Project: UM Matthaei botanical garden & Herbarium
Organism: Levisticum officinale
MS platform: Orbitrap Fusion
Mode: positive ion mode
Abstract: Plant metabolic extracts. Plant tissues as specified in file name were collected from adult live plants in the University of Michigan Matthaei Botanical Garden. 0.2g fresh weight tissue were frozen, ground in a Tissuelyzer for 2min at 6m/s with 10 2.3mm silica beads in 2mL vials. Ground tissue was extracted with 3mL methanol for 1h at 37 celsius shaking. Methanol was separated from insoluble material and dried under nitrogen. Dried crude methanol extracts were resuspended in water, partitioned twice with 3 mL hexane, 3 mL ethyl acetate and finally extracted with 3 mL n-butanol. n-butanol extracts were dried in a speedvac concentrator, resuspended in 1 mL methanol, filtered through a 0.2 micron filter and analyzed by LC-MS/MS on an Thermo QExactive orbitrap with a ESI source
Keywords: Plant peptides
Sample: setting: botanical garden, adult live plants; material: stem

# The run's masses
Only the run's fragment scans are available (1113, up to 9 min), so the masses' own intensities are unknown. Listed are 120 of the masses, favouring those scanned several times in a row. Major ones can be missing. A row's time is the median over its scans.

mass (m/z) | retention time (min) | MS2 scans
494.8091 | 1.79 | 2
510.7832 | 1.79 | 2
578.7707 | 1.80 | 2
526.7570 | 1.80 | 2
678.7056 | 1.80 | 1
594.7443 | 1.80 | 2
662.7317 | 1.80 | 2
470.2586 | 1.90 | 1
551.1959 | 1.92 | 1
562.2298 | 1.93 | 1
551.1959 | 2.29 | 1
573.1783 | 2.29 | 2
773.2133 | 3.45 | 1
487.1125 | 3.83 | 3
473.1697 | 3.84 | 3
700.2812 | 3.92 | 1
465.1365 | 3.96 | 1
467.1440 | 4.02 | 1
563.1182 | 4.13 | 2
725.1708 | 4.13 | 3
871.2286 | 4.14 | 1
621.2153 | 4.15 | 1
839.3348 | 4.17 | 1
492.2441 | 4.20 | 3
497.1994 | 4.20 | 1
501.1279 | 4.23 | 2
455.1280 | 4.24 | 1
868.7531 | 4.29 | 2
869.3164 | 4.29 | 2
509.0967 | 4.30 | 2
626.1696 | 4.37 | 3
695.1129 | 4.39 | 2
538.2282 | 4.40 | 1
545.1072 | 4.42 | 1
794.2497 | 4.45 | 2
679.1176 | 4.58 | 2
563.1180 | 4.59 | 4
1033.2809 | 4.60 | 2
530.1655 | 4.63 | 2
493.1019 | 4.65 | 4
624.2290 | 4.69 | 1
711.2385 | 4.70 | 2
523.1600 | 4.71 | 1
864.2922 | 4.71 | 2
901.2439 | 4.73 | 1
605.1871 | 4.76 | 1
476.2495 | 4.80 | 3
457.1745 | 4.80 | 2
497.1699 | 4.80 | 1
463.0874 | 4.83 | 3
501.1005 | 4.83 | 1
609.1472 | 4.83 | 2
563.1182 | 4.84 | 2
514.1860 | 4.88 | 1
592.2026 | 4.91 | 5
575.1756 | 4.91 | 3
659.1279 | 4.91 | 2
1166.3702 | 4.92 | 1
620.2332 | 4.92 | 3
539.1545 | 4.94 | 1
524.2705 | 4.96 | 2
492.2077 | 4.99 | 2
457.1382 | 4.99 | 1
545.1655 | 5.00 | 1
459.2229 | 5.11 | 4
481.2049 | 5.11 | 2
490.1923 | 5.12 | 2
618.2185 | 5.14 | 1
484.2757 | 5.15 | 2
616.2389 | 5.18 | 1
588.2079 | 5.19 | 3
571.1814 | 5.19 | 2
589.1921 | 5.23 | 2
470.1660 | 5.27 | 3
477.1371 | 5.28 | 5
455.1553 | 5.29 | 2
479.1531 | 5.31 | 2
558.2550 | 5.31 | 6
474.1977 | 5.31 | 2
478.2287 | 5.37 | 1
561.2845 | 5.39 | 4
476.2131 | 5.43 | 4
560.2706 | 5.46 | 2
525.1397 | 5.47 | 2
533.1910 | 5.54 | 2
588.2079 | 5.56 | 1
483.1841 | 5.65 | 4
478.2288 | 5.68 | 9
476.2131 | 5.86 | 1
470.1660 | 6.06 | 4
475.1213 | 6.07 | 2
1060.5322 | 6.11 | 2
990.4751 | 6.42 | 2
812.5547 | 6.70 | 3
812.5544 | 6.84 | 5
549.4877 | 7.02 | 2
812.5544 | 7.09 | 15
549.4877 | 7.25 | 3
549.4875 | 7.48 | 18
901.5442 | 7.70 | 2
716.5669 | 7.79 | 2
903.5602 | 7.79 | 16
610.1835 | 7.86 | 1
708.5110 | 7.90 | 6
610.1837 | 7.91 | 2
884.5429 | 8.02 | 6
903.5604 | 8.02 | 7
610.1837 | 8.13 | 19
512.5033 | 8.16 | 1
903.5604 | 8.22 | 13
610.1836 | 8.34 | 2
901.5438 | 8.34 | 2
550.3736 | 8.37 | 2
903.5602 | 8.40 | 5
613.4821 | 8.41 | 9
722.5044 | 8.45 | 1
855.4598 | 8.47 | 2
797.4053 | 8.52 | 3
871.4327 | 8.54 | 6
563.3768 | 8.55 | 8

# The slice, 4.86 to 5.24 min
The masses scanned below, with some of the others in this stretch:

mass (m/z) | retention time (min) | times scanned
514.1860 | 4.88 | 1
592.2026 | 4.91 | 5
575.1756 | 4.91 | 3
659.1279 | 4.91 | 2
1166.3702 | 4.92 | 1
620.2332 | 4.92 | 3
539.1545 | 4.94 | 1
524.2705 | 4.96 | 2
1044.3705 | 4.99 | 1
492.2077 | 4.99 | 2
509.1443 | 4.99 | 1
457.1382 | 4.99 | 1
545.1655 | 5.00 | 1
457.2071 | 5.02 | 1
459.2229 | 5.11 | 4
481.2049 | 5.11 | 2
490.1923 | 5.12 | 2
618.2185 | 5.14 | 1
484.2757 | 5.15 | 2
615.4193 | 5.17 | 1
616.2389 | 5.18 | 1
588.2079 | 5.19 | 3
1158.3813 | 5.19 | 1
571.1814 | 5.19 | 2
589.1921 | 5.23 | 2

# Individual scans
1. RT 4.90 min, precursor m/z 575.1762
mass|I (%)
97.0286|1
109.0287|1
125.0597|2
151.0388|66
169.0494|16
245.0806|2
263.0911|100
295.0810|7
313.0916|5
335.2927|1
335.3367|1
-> Ion C28H31O13+, likely [M+H]+ of C28H30O13; structure open. Class: Tannins.
Peak assignments: 313.0916 C14H17O8+; 295.0810 C14H15O7+; 263.0911 C14H15O5+; 169.0494 C8H9O4+; 151.0388 C8H7O3+
Chance of each structure for C28H30O13 [M+H]+: 48% COc1cc(C(=O)OCC2OC(OC(C)(C)C3Cc4cc5ccc(=O)oc5c(O)c4O3)C(O)C(O)C2O)ccc1O; 52% other

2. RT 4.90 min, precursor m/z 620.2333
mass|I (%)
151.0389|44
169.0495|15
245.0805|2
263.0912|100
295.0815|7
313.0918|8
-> Ion C30H38NO13+, likely [M+NH4]+ of C30H34O13; structure open.
Peak assignments: 313.0918 C14H17O8+; 295.0815 C14H15O7+; 263.0912 C14H15O5+; 169.0495 C8H9O4+; 151.0389 C8H7O3+

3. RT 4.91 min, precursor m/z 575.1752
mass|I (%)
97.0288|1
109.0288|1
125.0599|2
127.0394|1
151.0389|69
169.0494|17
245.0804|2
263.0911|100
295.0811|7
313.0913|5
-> Ion C28H31O13+, likely [M+H]+ of C28H30O13; structure open. Class: Tannins.
Peak assignments: 313.0913 C14H17O8+; 295.0811 C14H15O7+; 263.0911 C14H15O5+; 169.0494 C8H9O4+; 151.0389 C8H7O3+
Chance of each structure for C28H30O13 [M+H]+: 48% COc1cc(C(=O)OCC2OC(OC(C)(C)C3Cc4cc5ccc(=O)oc5c(O)c4O3)C(O)C(O)C2O)ccc1O; 52% other

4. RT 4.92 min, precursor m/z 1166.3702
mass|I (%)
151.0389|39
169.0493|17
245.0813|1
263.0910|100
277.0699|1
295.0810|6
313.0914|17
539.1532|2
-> Comes out with scan 1, and the two masses fit one molecule, C28H30O13, as [M+H]+ there and [2M+NH4]+ here. So this ion is probably C56H64NO26+.
Peak assignments: 313.0914 C14H17O8+; 295.0810 C14H15O7+; 263.0910 C14H15O5+; 169.0493 C8H9O4+; 151.0389 C8H7O3+

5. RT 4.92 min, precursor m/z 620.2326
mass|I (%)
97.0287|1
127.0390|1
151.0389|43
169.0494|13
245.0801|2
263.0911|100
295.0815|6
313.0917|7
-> Ion C30H38NO13+, likely [M+NH4]+ of C30H34O13; structure open.
Peak assignments: 313.0917 C14H17O8+; 295.0815 C14H15O7+; 263.0911 C14H15O5+; 169.0494 C8H9O4+; 151.0389 C8H7O3+

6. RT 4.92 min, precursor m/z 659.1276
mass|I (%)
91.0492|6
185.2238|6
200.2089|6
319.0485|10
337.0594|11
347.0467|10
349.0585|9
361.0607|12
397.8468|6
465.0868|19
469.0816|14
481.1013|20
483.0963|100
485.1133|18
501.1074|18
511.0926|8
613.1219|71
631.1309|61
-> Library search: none. Ranked ion formulas (unconfirmed): C27H31O17S+ 0.19. Neutral losses: CH2O2 to 613.1219, C6H8O6 to 483.0963.

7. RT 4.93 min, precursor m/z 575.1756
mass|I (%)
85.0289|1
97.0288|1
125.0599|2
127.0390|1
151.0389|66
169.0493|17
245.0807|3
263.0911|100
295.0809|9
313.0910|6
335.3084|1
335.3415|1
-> Ion formula C28H31O13+; adduct and structure open.
Peak assignments: 313.0910 C14H17O8+; 295.0809 C14H15O7+; 263.0911 C14H15O5+; 169.0493 C8H9O4+; 151.0389 C8H7O3+

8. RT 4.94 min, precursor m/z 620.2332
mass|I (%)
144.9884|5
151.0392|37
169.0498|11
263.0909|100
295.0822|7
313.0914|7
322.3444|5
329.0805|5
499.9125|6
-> Ion C30H38NO13+, likely [M+NH4]+ of C30H34O13; structure open.
Peak assignments: 329.0805 C21H13O4+; 313.0914 C14H17O8+; 295.0822 C14H15O7+; 263.0909 C14H15O5+; 169.0498 C8H9O4+; 151.0392 C8H7O3+

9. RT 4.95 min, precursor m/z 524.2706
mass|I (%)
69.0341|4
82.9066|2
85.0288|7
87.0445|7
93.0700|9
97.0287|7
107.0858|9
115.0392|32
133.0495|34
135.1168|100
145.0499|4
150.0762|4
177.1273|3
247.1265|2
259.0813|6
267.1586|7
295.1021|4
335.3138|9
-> Ion C23H42NO12+, likely [M+NH4]+ of C23H38O12; structure open.
Peak assignments: 295.1021 C11H19O9+; 267.1586 C15H23O4+; 259.0813 C11H15O7+; 145.0499 C6H9O4+; 135.1168 C10H15+; 133.0495 C5H9O4+; 115.0392 C5H7O3+; 107.0858 C8H11+; 97.0287 C5H5O2+; 93.0700 C7H9+; 87.0445 C4H7O2+; 85.0288 C4H5O2+; 69.0341 C4H5O+

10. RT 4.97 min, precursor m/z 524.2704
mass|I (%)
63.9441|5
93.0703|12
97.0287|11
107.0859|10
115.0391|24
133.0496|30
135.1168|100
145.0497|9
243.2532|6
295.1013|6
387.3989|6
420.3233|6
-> Ion C23H42NO12+, likely [M+NH4]+ of C23H38O12; structure open.
Peak assignments: 295.1013 C11H19O9+; 145.0497 C6H9O4+; 135.1168 C10H15+; 133.0496 C5H9O4+; 115.0391 C5H7O3+; 107.0859 C8H11+; 97.0287 C5H5O2+; 93.0703 C7H9+

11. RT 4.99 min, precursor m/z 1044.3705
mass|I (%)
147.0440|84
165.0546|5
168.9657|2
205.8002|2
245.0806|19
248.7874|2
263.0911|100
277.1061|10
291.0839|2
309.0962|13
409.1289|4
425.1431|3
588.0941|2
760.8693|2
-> Ion formula probably C50H62NO23+.
Peak assignments: 409.1289 C23H21O7+; 309.0962 C15H17O7+; 277.1061 C15H17O5+; 263.0911 C14H15O5+; 245.0806 C14H13O4+; 165.0546 C9H9O3+; 147.0440 C9H7O2+

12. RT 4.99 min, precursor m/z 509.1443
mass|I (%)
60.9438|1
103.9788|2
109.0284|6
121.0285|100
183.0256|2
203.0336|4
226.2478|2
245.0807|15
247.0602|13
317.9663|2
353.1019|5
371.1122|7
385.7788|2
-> Ion formula C27H25O10+; adduct and structure open.
Peak assignments: 371.1122 C20H19O7+; 353.1019 C20H17O6+; 247.0602 C13H11O5+; 245.0807 C14H13O4+; 203.0336 C11H7O4+; 121.0285 C7H5O2+; 109.0284 C6H5O2+

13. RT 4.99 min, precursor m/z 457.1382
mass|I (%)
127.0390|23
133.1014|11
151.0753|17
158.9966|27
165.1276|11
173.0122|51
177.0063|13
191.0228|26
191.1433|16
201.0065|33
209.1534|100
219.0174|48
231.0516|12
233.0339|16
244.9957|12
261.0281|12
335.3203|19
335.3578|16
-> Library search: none. Ranked ion formulas (unconfirmed): C18H25N4O8S+ 0.12. Low-mass fragments fit 165.1276 C11H17O+, 133.1014 C10H13+.

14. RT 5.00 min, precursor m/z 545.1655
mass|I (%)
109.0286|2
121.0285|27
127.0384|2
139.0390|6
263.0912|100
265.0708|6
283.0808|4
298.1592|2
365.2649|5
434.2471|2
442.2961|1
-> Ion C27H29O12+, likely [M+H]+ of C27H28O12; structure open.
Peak assignments: 265.0708 C13H13O6+; 263.0912 C14H15O5+; 139.0390 C7H7O3+; 121.0285 C7H5O2+
Chance of each structure for C27H28O12 [M+H]+: 17% CC(C)(OC1OC(COC(=O)c2ccc(O)cc2)C(O)C(O)C1O)C1Cc2cc3ccc(=O)oc3c(O)c2O1 (in silico); 83% other

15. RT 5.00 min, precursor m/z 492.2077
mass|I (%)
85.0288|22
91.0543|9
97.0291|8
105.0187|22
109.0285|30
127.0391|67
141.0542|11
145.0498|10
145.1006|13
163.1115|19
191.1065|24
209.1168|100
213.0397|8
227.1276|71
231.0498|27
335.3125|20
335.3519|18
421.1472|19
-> Ion C21H34NO12+, likely [M+NH4]+ of C21H30O12; structure open.
Peak assignments: 231.0498 C9H11O7+; 227.1276 C12H19O4+; 213.0397 C9H9O6+; 209.1168 C12H17O3+; 191.1065 C12H15O2+; 163.1115 C11H15O+; 145.1006 C11H13+; 145.0498 C6H9O4+; 141.0542 C7H9O3+; 127.0391 C6H7O3+; 109.0285 C6H5O2+; 105.0187 C3H5O4+; 97.0291 C5H5O2+; 91.0543 C7H7+; 85.0288 C4H5O2+
Chance of each structure for C21H30O12 [M+NH4]+: 12% O=C(O)CC(=O)OCC1OC(OCCC=CCC2C(=O)CCC2CC(=O)O)C(O)C(O)C1O (in silico); 88% other

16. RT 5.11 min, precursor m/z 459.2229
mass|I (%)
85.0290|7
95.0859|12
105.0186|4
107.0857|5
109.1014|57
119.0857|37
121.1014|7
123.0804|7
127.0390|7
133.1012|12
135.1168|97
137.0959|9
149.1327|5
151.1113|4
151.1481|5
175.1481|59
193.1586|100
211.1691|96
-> [M+H]+ of C22H34O10; a weak lead is CC1=CC(=O)CC(C)(C)C1CCC(C)OC1OC(COC(=O)CC(=O)O)C(O)C(O)C1O or something close to it.
Peak assignments: 211.1691 C13H23O2+; 193.1586 C13H21O+; 175.1481 C13H19+; 151.1481 C11H19+; 149.1327 C11H17+; 137.0959 C9H13O+; 135.1168 C10H15+; 133.1012 C10H13+; 127.0390 C6H7O3+; 123.0804 C8H11O+; 121.1014 C9H13+; 119.0857 C9H11+; 109.1014 C8H13+; 107.0857 C8H11+; 105.0186 C3H5O4+; 95.0859 C7H11+; 85.0290 C4H5O2+

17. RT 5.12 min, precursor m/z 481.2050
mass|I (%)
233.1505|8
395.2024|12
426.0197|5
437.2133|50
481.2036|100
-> Comes out with scan 16, and the two masses fit one molecule, C22H34O10, as [M+H]+ there and [M+Na]+ here. So this ion is probably C22H34NaO10+.
Peak assignments: 481.2036 precursor; 437.2133 C21H34NaO8+; 395.2024 C19H32NaO7+; 233.1505 C13H22NaO2+
Chance of each structure for C22H34O10 [M+Na]+: 29% CC1=CC(=O)CC(C)(C)C1CCC(C)OC1OC(COC(=O)CC(=O)O)C(O)C(O)C1O; 71% other

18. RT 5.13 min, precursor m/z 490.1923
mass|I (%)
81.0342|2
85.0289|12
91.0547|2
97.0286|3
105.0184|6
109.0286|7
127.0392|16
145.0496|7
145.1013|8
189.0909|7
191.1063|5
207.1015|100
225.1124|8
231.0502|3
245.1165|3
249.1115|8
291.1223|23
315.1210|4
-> Ion C21H32NO12+, likely [M+NH4]+ of C21H28O12; structure open.
Peak assignments: 291.1223 C16H19O5+; 249.1115 C14H17O4+; 225.1124 C12H17O4+; 207.1015 C12H15O3+; 191.1063 C12H15O2+; 189.0909 C12H13O2+; 145.1013 C11H13+; 145.0496 C6H9O4+; 127.0392 C6H7O3+; 109.0286 C6H5O2+; 105.0184 C3H5O4+; 85.0289 C4H5O2+

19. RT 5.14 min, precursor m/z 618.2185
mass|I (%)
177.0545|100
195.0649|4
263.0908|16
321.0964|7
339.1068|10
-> [M+NH4]+ of C30H32O13; a weak lead is COc1cc(C=CC(=O)OCC2OC(OC(C)(C)C3Cc4cc5ccc(=O)oc5c(O)c4O3)C(O)C(O)C2O)ccc1O or something close to it.
Peak assignments: 339.1068 C16H19O8+; 321.0964 C16H17O7+; 263.0908 C14H15O5+; 177.0545 C10H9O3+
Chance of each structure for C30H32O13 [M+NH4]+: 13% COc1cc(C=CC(=O)OCC2OC(OC(C)(C)C3Cc4cc5ccc(=O)oc5c(O)c4O3)C(O)C(O)C2O)ccc1O; 87% other

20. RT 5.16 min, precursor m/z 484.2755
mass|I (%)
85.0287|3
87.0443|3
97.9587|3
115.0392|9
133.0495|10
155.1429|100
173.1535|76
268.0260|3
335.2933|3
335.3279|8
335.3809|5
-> Ion C21H42NO11+, likely [M+NH4]+ of C21H38O11; structure open.
Peak assignments: 173.1535 C10H21O2+; 155.1429 C10H19O+; 133.0495 C5H9O4+; 115.0392 C5H7O3+

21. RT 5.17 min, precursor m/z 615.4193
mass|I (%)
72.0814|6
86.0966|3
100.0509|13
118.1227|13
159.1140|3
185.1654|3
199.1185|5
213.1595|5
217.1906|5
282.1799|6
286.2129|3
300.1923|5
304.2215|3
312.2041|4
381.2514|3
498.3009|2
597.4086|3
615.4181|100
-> Ion C28H55N8O7+, likely [M+H]+ of C28H54N8O7; structure open.
Peak assignments: 615.4181 precursor; 597.4086 C28H53N8O6+; 312.2041 C14H26N5O3+; 286.2129 C14H28N3O3+; 217.1906 C11H25N2O2+; 213.1595 C11H21N2O2+; 199.1185 C8H15N4O2+; 185.1654 C10H21N2O+; 118.1227 C6H16NO+; 100.0509 C3H6N3O+; 86.0966 C5H12N+; 72.0814 C4H10N+

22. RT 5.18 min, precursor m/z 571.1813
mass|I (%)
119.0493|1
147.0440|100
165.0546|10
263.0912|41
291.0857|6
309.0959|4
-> Ion formula C29H31O12+; adduct and structure open.
Peak assignments: 309.0959 C15H17O7+; 291.0857 C15H15O6+; 263.0912 C14H15O5+; 165.0546 C9H9O3+; 147.0440 C9H7O2+

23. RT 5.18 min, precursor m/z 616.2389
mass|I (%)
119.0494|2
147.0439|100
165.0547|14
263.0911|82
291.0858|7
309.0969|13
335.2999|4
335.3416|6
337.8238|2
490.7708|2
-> Ion formula probably C31H38NO12+.
Peak assignments: 309.0969 C15H17O7+; 291.0858 C15H15O6+; 263.0911 C14H15O5+; 165.0547 C9H9O3+; 147.0439 C9H7O2+

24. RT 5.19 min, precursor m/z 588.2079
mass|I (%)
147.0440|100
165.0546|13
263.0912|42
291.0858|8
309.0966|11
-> [M+NH4]+ of C29H30O12; a weak lead is Apiumoside, CC(C)(OC1OC(COC(=O)C=Cc2ccc(O)cc2)C(O)C(O)C1O)C1Cc2cc3ccc(=O)oc3c(O)c2O1 or something close to it.
Peak assignments: 309.0966 C15H17O7+; 291.0858 C15H15O6+; 263.0912 C14H15O5+; 165.0546 C9H9O3+; 147.0440 C9H7O2+
Chance of each structure for C29H30O12 [M+NH4]+: 22% Apiumoside, CC(C)(OC1OC(COC(=O)C=Cc2ccc(O)cc2)C(O)C(O)C1O)C1Cc2cc3ccc(=O)oc3c(O)c2O1; 78% other

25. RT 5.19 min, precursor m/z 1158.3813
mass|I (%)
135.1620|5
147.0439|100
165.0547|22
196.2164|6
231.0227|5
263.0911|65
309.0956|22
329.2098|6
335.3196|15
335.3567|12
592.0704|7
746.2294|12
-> Appears at about the same time as scan 24, and together they fit one molecule, C29H30O12, as [M+NH4]+ there and [2M+NH4]+ here. [2M+NH4]+ of C29H30O12; a weak lead is Apiumoside, CC(C)(OC1OC(COC(=O)C=Cc2ccc(O)cc2)C(O)C(O)C1O)C1Cc2cc3ccc(=O)oc3c(O)c2O1 or something close to it. Another ion of the same compound would help confirm this.
Peak assignments: 746.2294 C35H40NO17+; 329.2098 C21H29O3+; 309.0956 C15H17O7+; 263.0911 C14H15O5+; 165.0547 C9H9O3+; 147.0439 C9H7O2+

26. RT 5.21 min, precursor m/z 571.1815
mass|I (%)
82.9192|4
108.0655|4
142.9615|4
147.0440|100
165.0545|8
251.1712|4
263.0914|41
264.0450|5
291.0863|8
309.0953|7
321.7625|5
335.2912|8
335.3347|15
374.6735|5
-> Appears at about the same time as scan 24, and together they fit one molecule, C29H30O12, as [M+NH4]+ there and [M+H]+ here. So this ion is probably C29H31O12+.
Peak assignments: 291.0863 C15H15O6+; 263.0914 C14H15O5+; 165.0545 C9H9O3+; 147.0440 C9H7O2+

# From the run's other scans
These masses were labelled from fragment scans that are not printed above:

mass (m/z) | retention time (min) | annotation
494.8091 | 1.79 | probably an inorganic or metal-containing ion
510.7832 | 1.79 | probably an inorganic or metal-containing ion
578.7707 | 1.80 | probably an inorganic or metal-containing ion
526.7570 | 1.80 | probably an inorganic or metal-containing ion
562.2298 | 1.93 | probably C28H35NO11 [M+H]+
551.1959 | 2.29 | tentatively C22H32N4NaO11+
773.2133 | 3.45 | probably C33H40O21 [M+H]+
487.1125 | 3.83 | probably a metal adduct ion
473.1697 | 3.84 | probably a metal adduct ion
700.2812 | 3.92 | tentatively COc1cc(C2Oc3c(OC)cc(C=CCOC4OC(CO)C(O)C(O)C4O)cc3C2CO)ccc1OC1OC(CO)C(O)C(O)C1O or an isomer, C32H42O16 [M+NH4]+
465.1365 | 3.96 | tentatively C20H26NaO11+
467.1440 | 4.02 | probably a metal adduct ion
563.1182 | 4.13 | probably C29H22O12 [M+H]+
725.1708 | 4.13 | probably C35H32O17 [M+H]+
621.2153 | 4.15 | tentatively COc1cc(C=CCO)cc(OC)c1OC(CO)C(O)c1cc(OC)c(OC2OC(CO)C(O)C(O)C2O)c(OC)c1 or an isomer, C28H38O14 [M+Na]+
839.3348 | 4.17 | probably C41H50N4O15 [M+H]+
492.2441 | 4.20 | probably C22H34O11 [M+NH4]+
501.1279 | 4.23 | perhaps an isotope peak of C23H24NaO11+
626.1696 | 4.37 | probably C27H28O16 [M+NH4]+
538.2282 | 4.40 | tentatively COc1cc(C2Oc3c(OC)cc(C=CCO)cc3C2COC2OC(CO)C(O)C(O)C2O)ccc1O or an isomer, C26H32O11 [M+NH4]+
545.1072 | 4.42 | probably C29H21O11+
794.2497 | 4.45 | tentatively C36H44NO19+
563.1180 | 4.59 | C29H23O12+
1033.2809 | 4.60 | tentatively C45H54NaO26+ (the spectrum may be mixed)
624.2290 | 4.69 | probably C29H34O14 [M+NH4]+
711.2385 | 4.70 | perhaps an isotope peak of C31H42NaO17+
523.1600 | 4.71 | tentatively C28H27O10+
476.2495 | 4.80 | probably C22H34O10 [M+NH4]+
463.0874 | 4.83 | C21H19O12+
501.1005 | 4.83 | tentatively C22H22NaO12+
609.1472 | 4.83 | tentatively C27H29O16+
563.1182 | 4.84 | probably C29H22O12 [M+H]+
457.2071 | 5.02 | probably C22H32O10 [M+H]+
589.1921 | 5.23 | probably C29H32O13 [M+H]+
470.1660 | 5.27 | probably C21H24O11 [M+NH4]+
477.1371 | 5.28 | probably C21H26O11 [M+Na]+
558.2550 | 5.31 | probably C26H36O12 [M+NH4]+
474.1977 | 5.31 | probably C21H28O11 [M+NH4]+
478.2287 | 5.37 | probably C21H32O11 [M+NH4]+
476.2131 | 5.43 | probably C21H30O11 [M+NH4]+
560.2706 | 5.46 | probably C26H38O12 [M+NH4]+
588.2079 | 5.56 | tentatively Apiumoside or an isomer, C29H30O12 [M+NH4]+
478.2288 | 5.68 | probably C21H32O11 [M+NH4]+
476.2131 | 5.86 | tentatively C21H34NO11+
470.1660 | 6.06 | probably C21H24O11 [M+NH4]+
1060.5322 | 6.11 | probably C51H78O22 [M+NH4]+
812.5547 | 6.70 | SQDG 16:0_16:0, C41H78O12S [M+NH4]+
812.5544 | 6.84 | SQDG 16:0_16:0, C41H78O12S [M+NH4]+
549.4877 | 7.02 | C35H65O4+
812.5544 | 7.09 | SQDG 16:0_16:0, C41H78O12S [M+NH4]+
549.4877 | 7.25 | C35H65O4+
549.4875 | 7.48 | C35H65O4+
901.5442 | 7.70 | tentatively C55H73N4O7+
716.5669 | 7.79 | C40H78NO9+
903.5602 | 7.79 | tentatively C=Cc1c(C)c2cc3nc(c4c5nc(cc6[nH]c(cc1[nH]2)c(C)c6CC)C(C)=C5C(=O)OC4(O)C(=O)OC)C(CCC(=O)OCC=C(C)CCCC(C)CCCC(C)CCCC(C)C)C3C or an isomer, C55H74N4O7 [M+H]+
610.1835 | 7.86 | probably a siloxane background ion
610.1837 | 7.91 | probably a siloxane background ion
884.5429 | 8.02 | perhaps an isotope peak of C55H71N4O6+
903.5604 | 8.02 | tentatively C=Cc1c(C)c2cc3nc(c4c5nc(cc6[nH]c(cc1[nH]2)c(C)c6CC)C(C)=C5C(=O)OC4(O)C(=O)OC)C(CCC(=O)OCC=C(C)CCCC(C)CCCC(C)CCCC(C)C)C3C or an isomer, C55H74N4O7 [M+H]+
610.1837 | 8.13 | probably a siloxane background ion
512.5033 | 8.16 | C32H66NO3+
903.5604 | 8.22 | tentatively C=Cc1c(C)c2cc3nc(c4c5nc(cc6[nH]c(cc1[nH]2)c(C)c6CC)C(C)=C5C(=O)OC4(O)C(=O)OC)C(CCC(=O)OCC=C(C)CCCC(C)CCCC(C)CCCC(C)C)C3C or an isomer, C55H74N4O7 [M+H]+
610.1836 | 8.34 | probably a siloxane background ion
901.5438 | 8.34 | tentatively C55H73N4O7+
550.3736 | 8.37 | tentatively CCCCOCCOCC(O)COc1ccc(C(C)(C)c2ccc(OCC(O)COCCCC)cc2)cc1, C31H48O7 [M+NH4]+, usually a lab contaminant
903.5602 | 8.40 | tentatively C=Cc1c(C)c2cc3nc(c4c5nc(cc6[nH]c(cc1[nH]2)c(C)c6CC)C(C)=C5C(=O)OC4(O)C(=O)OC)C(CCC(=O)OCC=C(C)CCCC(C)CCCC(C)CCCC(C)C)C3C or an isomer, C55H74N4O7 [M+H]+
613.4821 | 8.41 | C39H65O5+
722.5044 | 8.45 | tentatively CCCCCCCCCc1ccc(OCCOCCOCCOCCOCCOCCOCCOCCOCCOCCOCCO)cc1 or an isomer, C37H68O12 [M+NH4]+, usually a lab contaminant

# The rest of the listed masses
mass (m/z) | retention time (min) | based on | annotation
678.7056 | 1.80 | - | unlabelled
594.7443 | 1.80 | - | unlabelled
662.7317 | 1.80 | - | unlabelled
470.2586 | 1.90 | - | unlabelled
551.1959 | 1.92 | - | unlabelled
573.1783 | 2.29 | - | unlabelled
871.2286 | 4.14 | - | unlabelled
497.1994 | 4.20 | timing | probably [M+Na]+ of the molecule that gives 492.2441 (C22H34O11)
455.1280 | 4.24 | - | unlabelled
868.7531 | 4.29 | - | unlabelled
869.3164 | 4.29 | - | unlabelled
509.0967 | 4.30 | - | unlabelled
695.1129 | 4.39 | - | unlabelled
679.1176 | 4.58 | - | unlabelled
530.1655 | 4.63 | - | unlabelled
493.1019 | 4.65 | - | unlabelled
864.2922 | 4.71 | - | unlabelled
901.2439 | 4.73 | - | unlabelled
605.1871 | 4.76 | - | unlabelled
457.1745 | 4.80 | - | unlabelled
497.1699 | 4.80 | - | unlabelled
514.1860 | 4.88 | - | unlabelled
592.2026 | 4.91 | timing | probably [M+NH4]+ of the molecule that gives 575.1756 (C28H30O13)
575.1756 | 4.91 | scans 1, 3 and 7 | probably C28H30O13 [M+H]+
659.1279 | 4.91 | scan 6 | unlabelled
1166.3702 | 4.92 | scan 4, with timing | probably [2M+NH4]+ of the molecule that gives 575.1756 (C28H30O13)
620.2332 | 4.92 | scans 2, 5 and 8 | probably C30H34O13 [M+NH4]+
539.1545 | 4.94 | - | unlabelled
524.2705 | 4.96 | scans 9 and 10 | probably C23H38O12 [M+NH4]+
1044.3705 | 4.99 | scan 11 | tentatively C50H62NO23+
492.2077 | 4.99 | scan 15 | probably C21H30O12 [M+NH4]+
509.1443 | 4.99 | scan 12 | C27H25O10+
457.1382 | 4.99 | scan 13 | unlabelled
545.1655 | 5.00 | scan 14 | probably C27H28O12 [M+H]+
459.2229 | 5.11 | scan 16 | tentatively CC1=CC(=O)CC(C)(C)C1CCC(C)OC1OC(COC(=O)CC(=O)O)C(O)C(O)C1O or an isomer, C22H34O10 [M+H]+
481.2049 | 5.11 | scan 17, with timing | probably [M+Na]+ of the molecule that gives 459.2229 (C22H34O10)
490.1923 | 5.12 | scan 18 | probably C21H28O12 [M+NH4]+
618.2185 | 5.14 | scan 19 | tentatively COc1cc(C=CC(=O)OCC2OC(OC(C)(C)C3Cc4cc5ccc(=O)oc5c(O)c4O3)C(O)C(O)C2O)ccc1O or an isomer, C30H32O13 [M+NH4]+
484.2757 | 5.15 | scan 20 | probably C21H38O11 [M+NH4]+
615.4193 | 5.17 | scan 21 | probably C28H54N8O7 [M+H]+
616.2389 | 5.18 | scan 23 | tentatively C31H38NO12+
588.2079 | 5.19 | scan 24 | tentatively Apiumoside or an isomer, C29H30O12 [M+NH4]+
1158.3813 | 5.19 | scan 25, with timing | probably [2M+NH4]+ of the molecule that gives 588.2079 (tentatively Apiumoside or an isomer)
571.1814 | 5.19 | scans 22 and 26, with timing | probably [M+H]+ of the molecule that gives 588.2079 (tentatively Apiumoside or an isomer)
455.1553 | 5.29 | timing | probably [M+H]+ of the molecule that gives 477.1371 (C21H26O11)
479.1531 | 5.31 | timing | probably [M+Na]+ of the molecule that gives 474.1977 (C21H28O11)
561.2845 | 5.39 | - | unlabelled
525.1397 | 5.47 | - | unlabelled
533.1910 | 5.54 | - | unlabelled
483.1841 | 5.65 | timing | probably [M+Na]+ of the molecule that gives 478.2288 (C21H32O11)
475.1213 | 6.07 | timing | probably [M+Na]+ of the molecule that gives 470.1660 (C21H24O11)
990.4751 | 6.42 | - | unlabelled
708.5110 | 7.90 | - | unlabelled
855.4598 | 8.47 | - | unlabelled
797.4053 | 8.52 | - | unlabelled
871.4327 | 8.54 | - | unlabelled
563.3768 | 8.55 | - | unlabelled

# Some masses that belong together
- At 4.20 min, 2 masses probably come from one molecule, C22H34O11: 492.2441 [M+NH4]+ and 497.1994 [M+Na]+.
- At 4.91 min, 3 masses probably come from one molecule, C28H30O13: 575.1756 [M+H]+, 592.2026 [M+NH4]+ and 1166.3702 [2M+NH4]+.
- At 5.11 min, 2 masses probably come from one molecule, tentatively CC1=CC(=O)CC(C)(C)C1CCC(C)OC1OC(COC(=O)CC(=O)O)C(O)C(O)C1O or an isomer (C22H34O10): 459.2229 [M+H]+ and 481.2049 [M+Na]+.
- At 5.19 min, 3 masses probably come from one molecule, tentatively Apiumoside or an isomer (C29H30O12): 588.2079 [M+NH4]+, 571.1814 [M+H]+ and 1158.3813 [2M+NH4]+.
- At 5.28 min, 2 masses probably come from one molecule, C21H26O11: 477.1371 [M+Na]+ and 455.1553 [M+H]+.
- At 5.31 min, 2 masses probably come from one molecule, C21H28O11: 474.1977 [M+NH4]+ and 479.1531 [M+Na]+.
- At 5.68 min, 2 masses probably come from one molecule, C21H32O11: 478.2288 [M+NH4]+ and 483.1841 [M+Na]+.
- At 6.06 min, 2 masses probably come from one molecule, C21H24O11: 470.1660 [M+NH4]+ and 475.1213 [M+Na]+.